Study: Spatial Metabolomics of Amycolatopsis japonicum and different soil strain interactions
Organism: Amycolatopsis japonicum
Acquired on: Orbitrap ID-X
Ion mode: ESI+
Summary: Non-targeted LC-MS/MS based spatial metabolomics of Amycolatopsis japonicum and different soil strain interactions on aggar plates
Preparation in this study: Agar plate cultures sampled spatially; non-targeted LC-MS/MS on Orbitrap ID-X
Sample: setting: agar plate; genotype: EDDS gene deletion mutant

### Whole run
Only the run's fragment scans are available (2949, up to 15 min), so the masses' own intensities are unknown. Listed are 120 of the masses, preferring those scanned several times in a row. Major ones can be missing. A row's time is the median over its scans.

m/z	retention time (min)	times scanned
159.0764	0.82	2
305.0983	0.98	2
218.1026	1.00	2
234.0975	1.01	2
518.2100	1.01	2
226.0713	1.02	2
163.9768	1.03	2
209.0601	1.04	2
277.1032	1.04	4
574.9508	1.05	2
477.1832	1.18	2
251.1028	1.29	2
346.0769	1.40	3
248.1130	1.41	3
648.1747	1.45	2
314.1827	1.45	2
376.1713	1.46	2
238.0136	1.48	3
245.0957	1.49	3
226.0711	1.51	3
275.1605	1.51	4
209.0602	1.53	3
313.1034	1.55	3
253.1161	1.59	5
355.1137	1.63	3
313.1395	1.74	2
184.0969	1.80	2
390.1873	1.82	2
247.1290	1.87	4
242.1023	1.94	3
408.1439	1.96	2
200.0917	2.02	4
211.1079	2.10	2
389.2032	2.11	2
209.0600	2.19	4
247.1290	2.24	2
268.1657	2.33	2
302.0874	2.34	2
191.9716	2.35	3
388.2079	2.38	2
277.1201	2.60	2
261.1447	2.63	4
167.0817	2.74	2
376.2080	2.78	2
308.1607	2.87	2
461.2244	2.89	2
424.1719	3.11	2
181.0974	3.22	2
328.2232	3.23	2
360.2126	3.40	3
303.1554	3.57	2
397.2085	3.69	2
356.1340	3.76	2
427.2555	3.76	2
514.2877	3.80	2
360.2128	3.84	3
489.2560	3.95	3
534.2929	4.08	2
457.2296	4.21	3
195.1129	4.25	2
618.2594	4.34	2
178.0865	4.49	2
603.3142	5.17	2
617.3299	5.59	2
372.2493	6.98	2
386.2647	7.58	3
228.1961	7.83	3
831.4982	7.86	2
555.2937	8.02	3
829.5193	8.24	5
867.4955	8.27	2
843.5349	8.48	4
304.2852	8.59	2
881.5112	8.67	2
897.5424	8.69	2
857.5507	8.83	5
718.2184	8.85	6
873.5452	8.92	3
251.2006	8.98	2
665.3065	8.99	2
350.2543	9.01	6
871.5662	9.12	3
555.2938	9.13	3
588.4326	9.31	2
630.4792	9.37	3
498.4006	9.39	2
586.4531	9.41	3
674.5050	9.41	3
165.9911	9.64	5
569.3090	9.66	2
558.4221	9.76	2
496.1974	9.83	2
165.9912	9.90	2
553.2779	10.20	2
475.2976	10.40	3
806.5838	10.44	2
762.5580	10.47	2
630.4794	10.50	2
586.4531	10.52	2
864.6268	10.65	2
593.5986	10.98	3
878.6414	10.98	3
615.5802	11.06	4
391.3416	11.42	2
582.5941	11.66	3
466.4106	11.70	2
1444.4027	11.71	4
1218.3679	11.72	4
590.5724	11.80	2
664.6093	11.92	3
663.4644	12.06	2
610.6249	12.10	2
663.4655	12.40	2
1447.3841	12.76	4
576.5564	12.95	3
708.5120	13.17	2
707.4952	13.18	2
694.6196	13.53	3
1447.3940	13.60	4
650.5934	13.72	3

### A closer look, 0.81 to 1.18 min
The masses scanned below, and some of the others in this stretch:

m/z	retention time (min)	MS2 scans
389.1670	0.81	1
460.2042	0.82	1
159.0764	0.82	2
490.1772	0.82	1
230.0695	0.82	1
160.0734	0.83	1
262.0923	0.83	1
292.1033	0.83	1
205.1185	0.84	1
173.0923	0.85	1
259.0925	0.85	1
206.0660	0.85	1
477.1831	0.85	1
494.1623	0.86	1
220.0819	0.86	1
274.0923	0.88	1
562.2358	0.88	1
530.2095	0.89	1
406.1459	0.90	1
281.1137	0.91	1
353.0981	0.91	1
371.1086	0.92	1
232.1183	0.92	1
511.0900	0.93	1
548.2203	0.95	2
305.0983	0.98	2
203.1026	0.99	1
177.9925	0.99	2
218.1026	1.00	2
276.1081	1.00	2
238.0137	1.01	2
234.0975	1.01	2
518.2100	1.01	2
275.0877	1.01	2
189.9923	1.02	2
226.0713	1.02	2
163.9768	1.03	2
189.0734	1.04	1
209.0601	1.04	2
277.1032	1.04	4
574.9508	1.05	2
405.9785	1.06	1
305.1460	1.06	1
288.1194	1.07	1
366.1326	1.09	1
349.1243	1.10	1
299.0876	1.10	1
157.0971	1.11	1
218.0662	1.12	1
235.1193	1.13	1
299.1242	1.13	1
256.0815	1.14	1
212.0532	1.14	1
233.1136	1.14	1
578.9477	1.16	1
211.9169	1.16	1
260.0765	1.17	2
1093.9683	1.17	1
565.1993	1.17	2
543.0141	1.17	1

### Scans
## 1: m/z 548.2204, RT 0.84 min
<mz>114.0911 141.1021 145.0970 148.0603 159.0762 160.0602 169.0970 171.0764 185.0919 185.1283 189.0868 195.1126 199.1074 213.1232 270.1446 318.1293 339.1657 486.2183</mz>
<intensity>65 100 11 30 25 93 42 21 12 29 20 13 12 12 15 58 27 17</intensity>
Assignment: C21H34N5O12+; most likely C21H33N5O12 as [M+H]+. No structure assigned. (p = 0.77).
Peak assignments: 114.0911 = C6H12NO+; 141.1021 = C7H13N2O+; 145.0970 = C6H13N2O2+; 148.0603 = C5H10NO4+; 159.0762 = C6H11N2O3+; 160.0602 = C6H10NO4+; 169.0970 = C8H13N2O2+; 171.0764 = C7H11N2O3+; 185.0919 = C8H13N2O3+; 185.1283 = C9H17N2O2+; 189.0868 = C7H13N2O4+; 195.1126 = C10H15N2O2+; 199.1074 = C9H15N2O3+; 213.1232 = C10H17N2O3+; 270.1446 = C12H20N3O4+; 318.1293 = C12H20N3O7+; 339.1657 = C15H23N4O5+; 486.2183 = C20H32N5O9+ loss of CH2O3

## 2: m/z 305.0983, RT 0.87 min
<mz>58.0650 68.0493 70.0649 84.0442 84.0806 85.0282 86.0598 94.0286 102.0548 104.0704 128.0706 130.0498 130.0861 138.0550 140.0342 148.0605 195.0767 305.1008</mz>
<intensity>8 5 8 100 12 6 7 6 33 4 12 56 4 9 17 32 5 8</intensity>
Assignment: C11H17N2O8+; most likely C11H16N2O8 as [M+H]+. No structure assigned. (p = 0.95). Class: Carboxylic acids and derivatives.
Peak assignments: 58.0650 = C3H8N+; 68.0493 = C4H6N+; 70.0649 = C4H8N+; 84.0442 = C4H6NO+; 84.0806 = C5H10N+; 85.0282 = C4H5O2+; 86.0598 = C4H8NO+; 94.0286 = C5H4NO+; 102.0548 = C4H8NO2+; 104.0704 = C4H10NO2+; 128.0706 = C6H10NO2+; 130.0498 = C5H8NO3+; 130.0861 = C6H12NO2+; 138.0550 = C7H8NO2+; 140.0342 = C6H6NO3+; 148.0605 = C5H10NO4+; 195.0767 = C9H11N2O3+; 305.1008 = C11H17N2O8+ precursor
Structure candidates for C11H16N2O8 [M+H]+, most likely first: NC(CCC(=O)O)C(=O)C(=O)NC(CCC(=O)O)C(=O)O 0.05; O=C(O)CCC(N=CNC(CCC(=O)O)C(=O)O)C(=O)O (in silico) 0.05; other 0.90

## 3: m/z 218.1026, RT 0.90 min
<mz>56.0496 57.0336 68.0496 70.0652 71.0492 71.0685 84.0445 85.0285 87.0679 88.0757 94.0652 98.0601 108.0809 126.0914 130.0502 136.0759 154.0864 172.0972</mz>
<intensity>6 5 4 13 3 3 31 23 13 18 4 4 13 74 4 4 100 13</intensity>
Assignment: C9H16NO5+; most likely C9H15NO5 as [M+H]+. No structure assigned. (p = 0.95).
Peak assignments: 56.0496 = C3H6N+; 57.0336 = C3H5O+; 70.0652 = C4H8N+; 84.0445 = C4H6NO+; 85.0285 = C4H5O2+; 88.0757 = C4H10NO+; 98.0601 = C5H8NO+; 108.0809 = C7H10N+; 126.0914 = C7H12NO+ loss of C2H4O4; 154.0864 = C8H12NO2+ loss of CH2O2 + H2O; 172.0972 = C8H14NO3+ loss of CH2O2
Structure candidates for C9H15NO5 [M+H]+, most likely first: CC(=O)C(C)NC(CCC(=O)O)C(=O)O (in silico) 0.18; other 0.82

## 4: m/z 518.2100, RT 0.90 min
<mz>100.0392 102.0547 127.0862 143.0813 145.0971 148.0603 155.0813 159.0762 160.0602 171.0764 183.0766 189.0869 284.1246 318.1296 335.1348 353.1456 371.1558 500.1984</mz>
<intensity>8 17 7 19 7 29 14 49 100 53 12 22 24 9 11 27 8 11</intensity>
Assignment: C20H32N5O11+; most likely C20H31N5O11 as [M+H]+. No structure assigned. (p = 0.84).
Peak assignments: 100.0392 = C4H6NO2+; 102.0547 = C4H8NO2+; 127.0862 = C6H11N2O+; 143.0813 = C6H11N2O2+; 145.0971 = C6H13N2O2+; 148.0603 = C5H10NO4+; 155.0813 = C7H11N2O2+; 159.0762 = C6H11N2O3+; 160.0602 = C6H10NO4+; 171.0764 = C7H11N2O3+; 183.0766 = C8H11N2O3+; 189.0869 = C7H13N2O4+; 284.1246 = C12H18N3O5+; 318.1296 = C12H20N3O7+; 335.1348 = C15H19N4O5+; 353.1456 = C15H21N4O6+; 371.1558 = C15H23N4O7+; 500.1984 = C20H30N5O10+ loss of H2O

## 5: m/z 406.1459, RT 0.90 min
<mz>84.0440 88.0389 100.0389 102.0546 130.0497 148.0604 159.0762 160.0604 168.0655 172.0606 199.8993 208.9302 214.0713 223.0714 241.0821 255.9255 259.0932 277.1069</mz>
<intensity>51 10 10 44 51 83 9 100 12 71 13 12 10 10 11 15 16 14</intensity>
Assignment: C15H24N3O10+; most likely C15H23N3O10 as [M+H]+. No structure assigned. (p = 0.76). Class: Carboxylic acids and derivatives.
Peak assignments: 84.0440 = C4H6NO+; 88.0389 = C3H6NO2+; 100.0389 = C4H6NO2+; 102.0546 = C4H8NO2+; 130.0497 = C5H8NO3+; 148.0604 = C5H10NO4+; 159.0762 = C6H11N2O3+; 160.0604 = C6H10NO4+; 168.0655 = C8H10NO3+; 172.0606 = C7H10NO4+; 214.0713 = C9H12NO5+; 223.0714 = C10H11N2O4+; 241.0821 = C10H13N2O5+

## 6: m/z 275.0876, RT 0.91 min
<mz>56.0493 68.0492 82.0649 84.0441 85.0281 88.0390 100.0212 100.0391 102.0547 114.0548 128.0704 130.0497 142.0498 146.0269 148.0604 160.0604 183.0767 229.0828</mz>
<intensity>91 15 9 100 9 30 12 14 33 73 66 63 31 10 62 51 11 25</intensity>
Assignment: C10H15N2O7+; most likely C10H14N2O7 as [M+H]+. No structure assigned. (p = 0.76). Class: Carboxylic acids and derivatives.
Peak assignments: 56.0493 = C3H6N+; 68.0492 = C4H6N+; 82.0649 = C5H8N+; 84.0441 = C4H6NO+; 85.0281 = C4H5O2+; 88.0390 = C3H6NO2+; 100.0391 = C4H6NO2+; 102.0547 = C4H8NO2+; 114.0548 = C5H8NO2+; 128.0704 = C6H10NO2+; 130.0497 = C5H8NO3+; 142.0498 = C6H8NO3+; 148.0604 = C5H10NO4+; 160.0604 = C6H10NO4+; 183.0767 = C8H11N2O3+ loss of C2H4O4

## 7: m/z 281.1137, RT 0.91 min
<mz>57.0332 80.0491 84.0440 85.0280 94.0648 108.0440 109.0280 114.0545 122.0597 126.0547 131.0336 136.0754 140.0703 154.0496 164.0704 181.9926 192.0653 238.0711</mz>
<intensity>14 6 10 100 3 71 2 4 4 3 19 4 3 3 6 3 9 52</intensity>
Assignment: Best ion formula, uncertain: C13H17N2O5+. (p = 0.63).
Peak assignments: 57.0332 = C3H5O+; 80.0491 = C5H6N+; 84.0440 = C4H6NO+; 85.0280 = C4H5O2+; 108.0440 = C6H6NO+; 131.0336 = C5H7O4+; 164.0704 = C9H10NO2+; 192.0653 = C10H10NO3+ loss of C3H7NO2; 238.0711 = C11H12NO5+ loss of C2H5N

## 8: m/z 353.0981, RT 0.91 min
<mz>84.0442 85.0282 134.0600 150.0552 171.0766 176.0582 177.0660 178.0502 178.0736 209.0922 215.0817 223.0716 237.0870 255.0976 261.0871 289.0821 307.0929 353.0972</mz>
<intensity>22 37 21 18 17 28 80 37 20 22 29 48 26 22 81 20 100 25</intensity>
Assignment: The ion is C15H17N2O8+. (p = 0.92).
Peak assignments: 84.0442 = C4H6NO+; 85.0282 = C4H5O2+; 134.0600 = C8H8NO+; 150.0552 = C8H8NO2+; 171.0766 = C7H11N2O3+; 176.0582 = C9H8N2O2+•; 177.0660 = C9H9N2O2+; 178.0502 = C9H8NO3+; 178.0736 = C9H10N2O2+•; 209.0922 = C10H13N2O3+; 215.0817 = C12H11N2O2+; 223.0716 = C10H11N2O4+; 237.0870 = C11H13N2O4+; 255.0976 = C11H15N2O5+ loss of C4H2O3; 261.0871 = C13H13N2O4+ loss of C2H4O4; 289.0821 = C14H13N2O5+ loss of CH2O2 + H2O; 307.0929 = C14H15N2O6+ loss of CH2O2; 353.0972 = C15H17N2O8+ precursor

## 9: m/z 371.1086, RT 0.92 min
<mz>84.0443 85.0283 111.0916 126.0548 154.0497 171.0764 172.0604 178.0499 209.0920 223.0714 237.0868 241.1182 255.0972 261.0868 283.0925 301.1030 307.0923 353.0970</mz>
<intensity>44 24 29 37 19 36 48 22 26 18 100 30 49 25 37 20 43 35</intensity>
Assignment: C15H19N2O9+; most likely C15H18N2O9 as [M+H]+. No structure assigned. (p = 0.87).
Peak assignments: 84.0443 = C4H6NO+; 85.0283 = C4H5O2+; 111.0916 = C6H11N2+; 126.0548 = C6H8NO2+; 154.0497 = C7H8NO3+; 171.0764 = C7H11N2O3+; 172.0604 = C7H10NO4+; 178.0499 = C9H8NO3+; 209.0920 = C10H13N2O3+; 223.0714 = C10H11N2O4+; 237.0868 = C11H13N2O4+; 241.1182 = C11H17N2O4+; 255.0972 = C11H15N2O5+; 261.0868 = C13H13N2O4+; 283.0925 = C12H15N2O6+ loss of C3H4O3; 301.1030 = C12H17N2O7+ loss of C3H2O2; 307.0923 = C14H15N2O6+ loss of CH2O2 + H2O; 353.0970 = C15H17N2O8+ loss of H2O

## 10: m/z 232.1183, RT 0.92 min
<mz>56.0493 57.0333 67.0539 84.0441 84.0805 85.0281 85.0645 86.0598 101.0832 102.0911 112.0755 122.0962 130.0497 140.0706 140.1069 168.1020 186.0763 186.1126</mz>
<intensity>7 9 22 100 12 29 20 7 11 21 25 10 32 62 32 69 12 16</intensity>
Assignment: C10H18NO5+; most likely C10H17NO5 as [M+H]+. No structure assigned. (p = 0.90). Class: Carboxylic acids and derivatives.
Peak assignments: 56.0493 = C3H6N+; 57.0333 = C3H5O+; 67.0539 = C5H7+; 84.0441 = C4H6NO+; 84.0805 = C5H10N+; 85.0281 = C4H5O2+; 85.0645 = C5H9O+; 86.0598 = C4H8NO+; 102.0911 = C5H12NO+; 112.0755 = C6H10NO+; 122.0962 = C8H12N+; 130.0497 = C5H8NO3+; 140.0706 = C7H10NO2+ loss of C3H8O3; 140.1069 = C8H14NO+ loss of C2H4O4; 168.1020 = C9H14NO2+ loss of CH2O2 + H2O; 186.0763 = C8H12NO4+ loss of C2H6O; 186.1126 = C9H16NO3+ loss of CH2O2

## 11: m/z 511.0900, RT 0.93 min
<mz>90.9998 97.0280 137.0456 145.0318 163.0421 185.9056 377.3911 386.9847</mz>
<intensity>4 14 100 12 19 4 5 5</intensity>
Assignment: Low-mass fragments fit 137.0456 C5H5N4O+, 97.0280 C5H5O2+.

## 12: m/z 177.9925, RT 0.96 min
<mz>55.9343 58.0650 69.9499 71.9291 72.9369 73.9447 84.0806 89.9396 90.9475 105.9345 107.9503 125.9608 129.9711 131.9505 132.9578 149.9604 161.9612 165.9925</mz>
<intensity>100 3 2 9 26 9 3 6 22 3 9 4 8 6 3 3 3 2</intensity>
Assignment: Likely inorganic or metal-containing ion. (p = 0.80)

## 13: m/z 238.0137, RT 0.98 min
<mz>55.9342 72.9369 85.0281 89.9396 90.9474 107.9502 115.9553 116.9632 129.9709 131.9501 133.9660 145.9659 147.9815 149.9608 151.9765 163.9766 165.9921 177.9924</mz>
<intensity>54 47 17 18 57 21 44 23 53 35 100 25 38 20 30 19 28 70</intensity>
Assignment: Likely inorganic or metal-containing ion. (p = 0.80)

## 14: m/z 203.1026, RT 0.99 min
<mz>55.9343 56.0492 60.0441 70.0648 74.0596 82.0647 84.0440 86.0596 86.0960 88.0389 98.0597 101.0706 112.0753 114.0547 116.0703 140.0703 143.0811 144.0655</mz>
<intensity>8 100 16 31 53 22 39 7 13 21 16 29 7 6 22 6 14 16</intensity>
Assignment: The ion is C8H15N2O4+. (p = 1.00). Class: Carboxylic acids and derivatives.
Peak assignments: 56.0492 = C3H6N+; 60.0441 = C2H6NO+; 70.0648 = C4H8N+; 74.0596 = C3H8NO+; 82.0647 = C5H8N+; 84.0440 = C4H6NO+; 86.0596 = C4H8NO+; 86.0960 = C5H12N+; 88.0389 = C3H6NO2+; 98.0597 = C5H8NO+; 101.0706 = C4H9N2O+; 112.0753 = C6H10NO+ loss of C2H5NO3; 114.0547 = C5H8NO2+ loss of C3H7NO2; 116.0703 = C5H10NO2+ loss of C3H5NO2; 140.0703 = C7H10NO2+ loss of CH5NO2; 143.0811 = C6H11N2O2+ loss of C2H4O2; 144.0655 = C6H10NO3+ loss of C2H5NO

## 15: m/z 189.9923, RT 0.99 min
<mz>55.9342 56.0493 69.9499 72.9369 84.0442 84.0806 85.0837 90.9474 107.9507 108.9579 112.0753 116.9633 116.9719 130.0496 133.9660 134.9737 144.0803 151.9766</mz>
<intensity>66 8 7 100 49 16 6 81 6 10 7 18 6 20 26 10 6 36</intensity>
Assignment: Likely inorganic or metal-containing ion. (p = 0.80)

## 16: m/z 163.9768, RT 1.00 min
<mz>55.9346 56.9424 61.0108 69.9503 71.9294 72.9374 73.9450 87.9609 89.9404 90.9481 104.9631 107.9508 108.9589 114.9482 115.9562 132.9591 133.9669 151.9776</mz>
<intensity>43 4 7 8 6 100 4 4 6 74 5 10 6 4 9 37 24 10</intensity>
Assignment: Likely inorganic or metal-containing ion. (p = 0.80)

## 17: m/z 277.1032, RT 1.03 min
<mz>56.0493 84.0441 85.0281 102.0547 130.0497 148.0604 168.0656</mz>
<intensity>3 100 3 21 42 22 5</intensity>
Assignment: Neutral formula C10H16N2O7 ([M+H]+); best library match .gamma.-Glutamyl-L-glutamic Acid, SMILES NC(CCC(=O)NC(CCC(=O)O)C(=O)O)C(=O)O.
Peak assignments: 56.0493 = C3H6N+; 84.0441 = C4H6NO+; 85.0281 = C4H5O2+; 102.0547 = C4H8NO2+ (piece *CCC(N)C(=O)O); 130.0497 = C5H8NO3+ (piece *C(=O)CCC(N)C(=O)O); 148.0604 = C5H10NO4+ (piece *NC(CCC(=O)O)C(=O)O); 168.0656 = C8H10NO3+

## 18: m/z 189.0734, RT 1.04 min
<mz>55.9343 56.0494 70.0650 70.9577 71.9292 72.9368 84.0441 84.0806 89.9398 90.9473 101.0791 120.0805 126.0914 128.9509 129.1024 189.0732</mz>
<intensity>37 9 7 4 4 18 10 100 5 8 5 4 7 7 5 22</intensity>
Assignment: Low-mass fragments fit 84.0806 C5H10N+, 84.0441 C4H6NO+, 70.0650 C4H8N+, 56.0494 C3H6N+.

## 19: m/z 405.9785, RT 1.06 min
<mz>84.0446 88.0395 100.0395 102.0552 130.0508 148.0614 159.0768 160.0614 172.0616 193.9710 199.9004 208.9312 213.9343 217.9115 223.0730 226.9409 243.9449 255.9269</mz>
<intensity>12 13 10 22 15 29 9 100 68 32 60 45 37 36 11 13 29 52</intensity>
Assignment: Likely inorganic or metal-containing ion. (p = 0.80)

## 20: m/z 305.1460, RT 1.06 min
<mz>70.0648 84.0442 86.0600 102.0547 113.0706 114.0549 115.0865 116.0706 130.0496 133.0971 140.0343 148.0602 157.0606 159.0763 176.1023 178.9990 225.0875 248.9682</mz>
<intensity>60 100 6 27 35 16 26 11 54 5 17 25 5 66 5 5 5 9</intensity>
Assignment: [M+H]+ of C11H20N4O6, probably gamma-glutamylcitrulline, NC(=O)NCCCC(NC(=O)CCC(N)C(=O)O)C(=O)O. (p = 0.74). Class: Carboxylic acids and derivatives.
Peak assignments: 70.0648 = C4H8N+; 84.0442 = C4H6NO+; 86.0600 = C4H8NO+; 102.0547 = C4H8NO2+ (piece *CCC(N)C(=O)O); 113.0706 = C5H9N2O+; 114.0549 = C5H8NO2+; 115.0865 = C5H11N2O+; 116.0706 = C5H10NO2+; 130.0496 = C5H8NO3+ (piece *C(=O)CCC(N)C(=O)O); 133.0971 = C5H13N2O2+; 140.0343 = C6H6NO3+; 148.0602 = C5H10NO4+; 157.0606 = C6H9N2O3+; 159.0763 = C6H11N2O3+ (piece *C(CCCNC(N)=O)C(=O)O); 176.1023 = C6H14N3O3+ (piece *NC(CCCNC(N)=O)C(=O)O); 225.0875 = C10H13N2O4+
Structure candidates for C11H20N4O6 [M+H]+, most likely first: gamma-glutamylcitrulline, NC(=O)NCCCC(NC(=O)CCC(N)C(=O)O)C(=O)O 0.74; other 0.26

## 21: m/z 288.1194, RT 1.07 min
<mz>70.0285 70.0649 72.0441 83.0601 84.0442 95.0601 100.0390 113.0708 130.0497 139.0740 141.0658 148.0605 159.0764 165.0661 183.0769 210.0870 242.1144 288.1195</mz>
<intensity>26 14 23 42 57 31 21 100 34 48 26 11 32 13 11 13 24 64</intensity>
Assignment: C11H18N3O6+; most likely C11H17N3O6 as [M+H]+. No structure assigned. (p = 0.84). Class: Carboxylic acids and derivatives.
Peak assignments: 70.0285 = C3H4NO+; 70.0649 = C4H8N+; 72.0441 = C3H6NO+; 83.0601 = C4H7N2+; 84.0442 = C4H6NO+; 95.0601 = C5H7N2+; 100.0390 = C4H6NO2+; 113.0708 = C5H9N2O+; 130.0497 = C5H8NO3+; 139.0740 = C6H9N3O+•; 141.0658 = C6H9N2O2+; 148.0605 = C5H10NO4+; 159.0764 = C6H11N2O3+; 165.0661 = C8H9N2O2+; 183.0769 = C8H11N2O3+; 210.0870 = C9H12N3O3+ loss of C2H6O3; 288.1195 = C11H18N3O6+ precursor
Structure candidates for C11H17N3O6 [M+H]+, most likely first: CC1=NC(C(=O)NC(CCC(=O)O)C(=O)O)C(O)CN1 (in silico) 0.09; NC(CC1CC=NO1)C(=O)NC(CCC(=O)O)C(=O)O (in silico) 0.03; other 0.88

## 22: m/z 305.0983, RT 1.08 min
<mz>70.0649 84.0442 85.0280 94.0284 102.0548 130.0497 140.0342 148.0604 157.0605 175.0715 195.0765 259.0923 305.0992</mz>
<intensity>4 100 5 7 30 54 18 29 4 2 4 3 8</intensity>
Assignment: C11H17N2O8+; most likely C11H16N2O8 as [M+H]+. No structure assigned. (p = 0.97). Class: Carboxylic acids and derivatives.
Peak assignments: 70.0649 = C4H8N+; 84.0442 = C4H6NO+; 85.0280 = C4H5O2+; 94.0284 = C5H4NO+; 102.0548 = C4H8NO2+; 130.0497 = C5H8NO3+; 140.0342 = C6H6NO3+; 148.0604 = C5H10NO4+; 195.0765 = C9H11N2O3+; 305.0992 = C11H17N2O8+ precursor
Structure candidates for C11H16N2O8 [M+H]+, most likely first: NC(CCC(=O)O)C(=O)C(=O)NC(CCC(=O)O)C(=O)O 0.05; O=C(O)CCC(N=CNC(CCC(=O)O)C(=O)O)C(=O)O (in silico) 0.05; other 0.90

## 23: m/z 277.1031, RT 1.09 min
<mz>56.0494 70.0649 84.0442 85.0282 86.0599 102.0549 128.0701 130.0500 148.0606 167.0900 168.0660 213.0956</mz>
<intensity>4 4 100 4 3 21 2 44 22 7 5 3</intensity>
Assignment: [M+H]+ of C10H16N2O7, probably .gamma.-Glutamyl-L-glutamic Acid, NC(CCC(=O)NC(CCC(=O)O)C(=O)O)C(=O)O. (p = 0.82). Class: Carboxylic acids and derivatives.
Peak assignments: 56.0494 = C3H6N+; 70.0649 = C4H8N+; 84.0442 = C4H6NO+; 85.0282 = C4H5O2+; 102.0549 = C4H8NO2+ (piece *CCC(N)C(=O)O); 130.0500 = C5H8NO3+ (piece *C(=O)CCC(N)C(=O)O); 148.0606 = C5H10NO4+ (piece *NC(CCC(=O)O)C(=O)O); 168.0660 = C8H10NO3+
Structure candidates for C10H16N2O7 [M+H]+, most likely first: .gamma.-Glutamyl-L-glutamic Acid, NC(CCC(=O)NC(CCC(=O)O)C(=O)O)C(=O)O 0.82; Glu-glu, NC(CCC(=O)O)C(=O)NC(CCC(=O)O)C(=O)O 0.05; other 0.13

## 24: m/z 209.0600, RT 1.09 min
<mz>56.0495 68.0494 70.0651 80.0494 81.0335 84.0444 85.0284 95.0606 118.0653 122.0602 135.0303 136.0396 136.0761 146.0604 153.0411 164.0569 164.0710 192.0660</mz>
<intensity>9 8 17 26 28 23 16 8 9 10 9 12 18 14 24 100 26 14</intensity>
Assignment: Low-mass fragments fit 118.0653 C8H8N+, 95.0606 C5H7N2+, 85.0284 C4H5O2+, 84.0444 C4H6NO+, 80.0494 C5H6N+, 70.0651 C4H8N+, 68.0494 C4H6N+, 56.0495 C3H6N+.

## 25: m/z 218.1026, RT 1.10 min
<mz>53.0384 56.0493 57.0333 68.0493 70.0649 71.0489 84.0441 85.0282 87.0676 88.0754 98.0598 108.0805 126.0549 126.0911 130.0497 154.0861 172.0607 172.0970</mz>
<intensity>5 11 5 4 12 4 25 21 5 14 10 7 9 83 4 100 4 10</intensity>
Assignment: C9H16NO5+; most likely C9H15NO5 as [M+H]+. No structure assigned. (p = 0.94). Class: Carboxylic acids and derivatives.
Peak assignments: 53.0384 = C4H5+; 56.0493 = C3H6N+; 57.0333 = C3H5O+; 68.0493 = C4H6N+; 70.0649 = C4H8N+; 84.0441 = C4H6NO+; 85.0282 = C4H5O2+; 88.0754 = C4H10NO+; 98.0598 = C5H8NO+; 108.0805 = C7H10N+; 126.0549 = C6H8NO2+ loss of C3H8O3; 126.0911 = C7H12NO+ loss of C2H4O4; 130.0497 = C5H8NO3+ loss of C4H8O2; 154.0861 = C8H12NO2+ loss of CH2O2 + H2O; 172.0970 = C8H14NO3+ loss of CH2O2
Structure candidates for C9H15NO5 [M+H]+, most likely first: CC(=O)C(C)NC(CCC(=O)O)C(=O)O (in silico) 0.18; other 0.82

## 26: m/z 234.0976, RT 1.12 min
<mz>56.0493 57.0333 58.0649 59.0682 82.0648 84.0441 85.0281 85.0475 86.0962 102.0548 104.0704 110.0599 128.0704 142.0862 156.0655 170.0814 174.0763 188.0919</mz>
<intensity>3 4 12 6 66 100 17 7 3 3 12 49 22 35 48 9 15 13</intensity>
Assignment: C9H16NO6+; most likely C9H15NO6 as [M+H]+. No structure assigned. (p = 1.00). Class: Carboxylic acids and derivatives.
Peak assignments: 58.0649 = C3H8N+; 82.0648 = C5H8N+; 84.0441 = C4H6NO+; 85.0281 = C4H5O2+; 104.0704 = C4H10NO2+; 110.0599 = C6H8NO+; 128.0704 = C6H10NO2+; 142.0862 = C7H12NO2+ loss of C2H4O4; 156.0655 = C7H10NO3+ loss of C2H6O3; 170.0814 = C8H12NO3+ loss of CH2O2 + H2O; 174.0763 = C7H12NO4+ loss of C2H4O2; 188.0919 = C8H14NO4+ loss of CH2O2
Structure candidates for C9H15NO6 [M+H]+, most likely first: COC(=O)C(C)NC(CCC(=O)O)C(=O)O (in silico) 0.15; other 0.85

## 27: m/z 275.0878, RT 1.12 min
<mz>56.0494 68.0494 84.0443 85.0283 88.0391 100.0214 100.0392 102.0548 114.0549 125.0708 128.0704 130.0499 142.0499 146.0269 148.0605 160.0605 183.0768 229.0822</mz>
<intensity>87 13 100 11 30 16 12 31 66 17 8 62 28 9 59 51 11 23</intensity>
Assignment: C10H15N2O7+; most likely C10H14N2O7 as [M+H]+. No structure assigned. (p = 0.76). Class: Carboxylic acids and derivatives.
Peak assignments: 56.0494 = C3H6N+; 68.0494 = C4H6N+; 84.0443 = C4H6NO+; 85.0283 = C4H5O2+; 88.0391 = C3H6NO2+; 100.0392 = C4H6NO2+; 102.0548 = C4H8NO2+; 114.0549 = C5H8NO2+; 125.0708 = C6H9N2O+; 128.0704 = C6H10NO2+; 130.0499 = C5H8NO3+; 142.0499 = C6H8NO3+; 148.0605 = C5H10NO4+; 160.0605 = C6H10NO4+; 183.0768 = C8H11N2O3+ loss of C2H4O4; 229.0822 = C9H13N2O5+ loss of CH2O2

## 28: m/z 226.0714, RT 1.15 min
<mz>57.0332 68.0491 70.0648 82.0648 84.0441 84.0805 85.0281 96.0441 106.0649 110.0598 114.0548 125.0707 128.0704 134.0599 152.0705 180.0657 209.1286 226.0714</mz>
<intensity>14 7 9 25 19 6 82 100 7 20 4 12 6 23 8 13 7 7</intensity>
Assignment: The ion is C10H12NO5+. (p = 0.99).
Peak assignments: 57.0332 = C3H5O+; 68.0491 = C4H6N+; 70.0648 = C4H8N+; 82.0648 = C5H8N+; 84.0441 = C4H6NO+; 85.0281 = C4H5O2+; 96.0441 = C5H6NO+; 106.0649 = C7H8N+; 110.0598 = C6H8NO+; 114.0548 = C5H8NO2+; 128.0704 = C6H10NO2+ loss of C4H2O3; 134.0599 = C8H8NO+ loss of C2H4O4; 152.0705 = C8H10NO2+ loss of C2H2O3; 180.0657 = C9H10NO3+ loss of CH2O2; 226.0714 = C10H12NO5+ precursor

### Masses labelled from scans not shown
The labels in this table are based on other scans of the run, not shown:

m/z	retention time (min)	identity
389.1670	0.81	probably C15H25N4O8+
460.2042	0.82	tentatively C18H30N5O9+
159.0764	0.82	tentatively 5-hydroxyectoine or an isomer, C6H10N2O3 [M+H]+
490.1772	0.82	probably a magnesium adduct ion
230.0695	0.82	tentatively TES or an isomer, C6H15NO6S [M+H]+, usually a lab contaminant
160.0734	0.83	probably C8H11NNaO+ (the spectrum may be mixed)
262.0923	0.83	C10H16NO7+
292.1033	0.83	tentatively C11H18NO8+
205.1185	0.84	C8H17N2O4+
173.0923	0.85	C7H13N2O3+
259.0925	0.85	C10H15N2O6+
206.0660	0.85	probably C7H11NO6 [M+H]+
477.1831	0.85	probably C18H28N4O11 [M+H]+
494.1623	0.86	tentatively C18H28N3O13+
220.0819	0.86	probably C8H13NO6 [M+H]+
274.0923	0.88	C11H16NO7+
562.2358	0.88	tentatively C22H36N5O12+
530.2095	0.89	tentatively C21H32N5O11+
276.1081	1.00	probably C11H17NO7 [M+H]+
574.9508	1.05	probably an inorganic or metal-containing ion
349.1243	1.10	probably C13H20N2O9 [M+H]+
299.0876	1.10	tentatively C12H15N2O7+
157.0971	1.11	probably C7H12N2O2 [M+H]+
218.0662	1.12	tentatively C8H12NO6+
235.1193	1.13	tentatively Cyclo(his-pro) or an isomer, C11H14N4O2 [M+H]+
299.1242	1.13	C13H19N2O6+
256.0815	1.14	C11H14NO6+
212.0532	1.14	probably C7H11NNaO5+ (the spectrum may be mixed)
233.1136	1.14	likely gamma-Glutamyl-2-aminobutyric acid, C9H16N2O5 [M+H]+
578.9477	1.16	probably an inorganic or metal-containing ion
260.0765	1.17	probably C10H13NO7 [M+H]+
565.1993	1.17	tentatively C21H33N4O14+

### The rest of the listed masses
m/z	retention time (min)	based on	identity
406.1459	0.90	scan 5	probably C15H23N3O10 [M+H]+
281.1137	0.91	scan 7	tentatively C13H17N2O5+
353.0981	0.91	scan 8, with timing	probably [M+H-H2O]+ of the molecule that gives 371.1086 (C15H18N2O9)
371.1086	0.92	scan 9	probably C15H18N2O9 [M+H]+
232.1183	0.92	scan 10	probably C10H17NO5 [M+H]+
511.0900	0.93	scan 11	not assigned
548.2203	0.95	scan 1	probably C21H33N5O12 [M+H]+
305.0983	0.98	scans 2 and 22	probably C11H16N2O8 [M+H]+
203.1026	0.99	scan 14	C8H15N2O4+
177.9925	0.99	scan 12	probably an inorganic or metal-containing ion
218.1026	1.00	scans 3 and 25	probably C9H15NO5 [M+H]+
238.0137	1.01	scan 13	probably an inorganic or metal-containing ion
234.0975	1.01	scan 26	probably C9H15NO6 [M+H]+
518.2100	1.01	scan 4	probably C20H31N5O11 [M+H]+
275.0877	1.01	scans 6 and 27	probably C10H14N2O7 [M+H]+
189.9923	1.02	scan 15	probably an inorganic or metal-containing ion
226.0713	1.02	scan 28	C10H12NO5+
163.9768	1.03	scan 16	probably an inorganic or metal-containing ion
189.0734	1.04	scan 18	not assigned
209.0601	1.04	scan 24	not assigned
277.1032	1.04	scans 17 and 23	putatively .gamma.-Glutamyl-L-glutamic Acid, C10H16N2O7 [M+H]+
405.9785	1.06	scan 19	probably an inorganic or metal-containing ion
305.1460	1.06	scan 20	likely gamma-glutamylcitrulline, C11H20N4O6 [M+H]+
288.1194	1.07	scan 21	probably C11H17N3O6 [M+H]+
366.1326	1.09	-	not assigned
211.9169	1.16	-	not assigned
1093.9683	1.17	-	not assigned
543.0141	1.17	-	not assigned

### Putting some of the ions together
- At 0.92 min, 2 masses probably come from one molecule, C15H18N2O9: 371.1086 [M+H]+ and 353.0981 [M+H-H2O]+.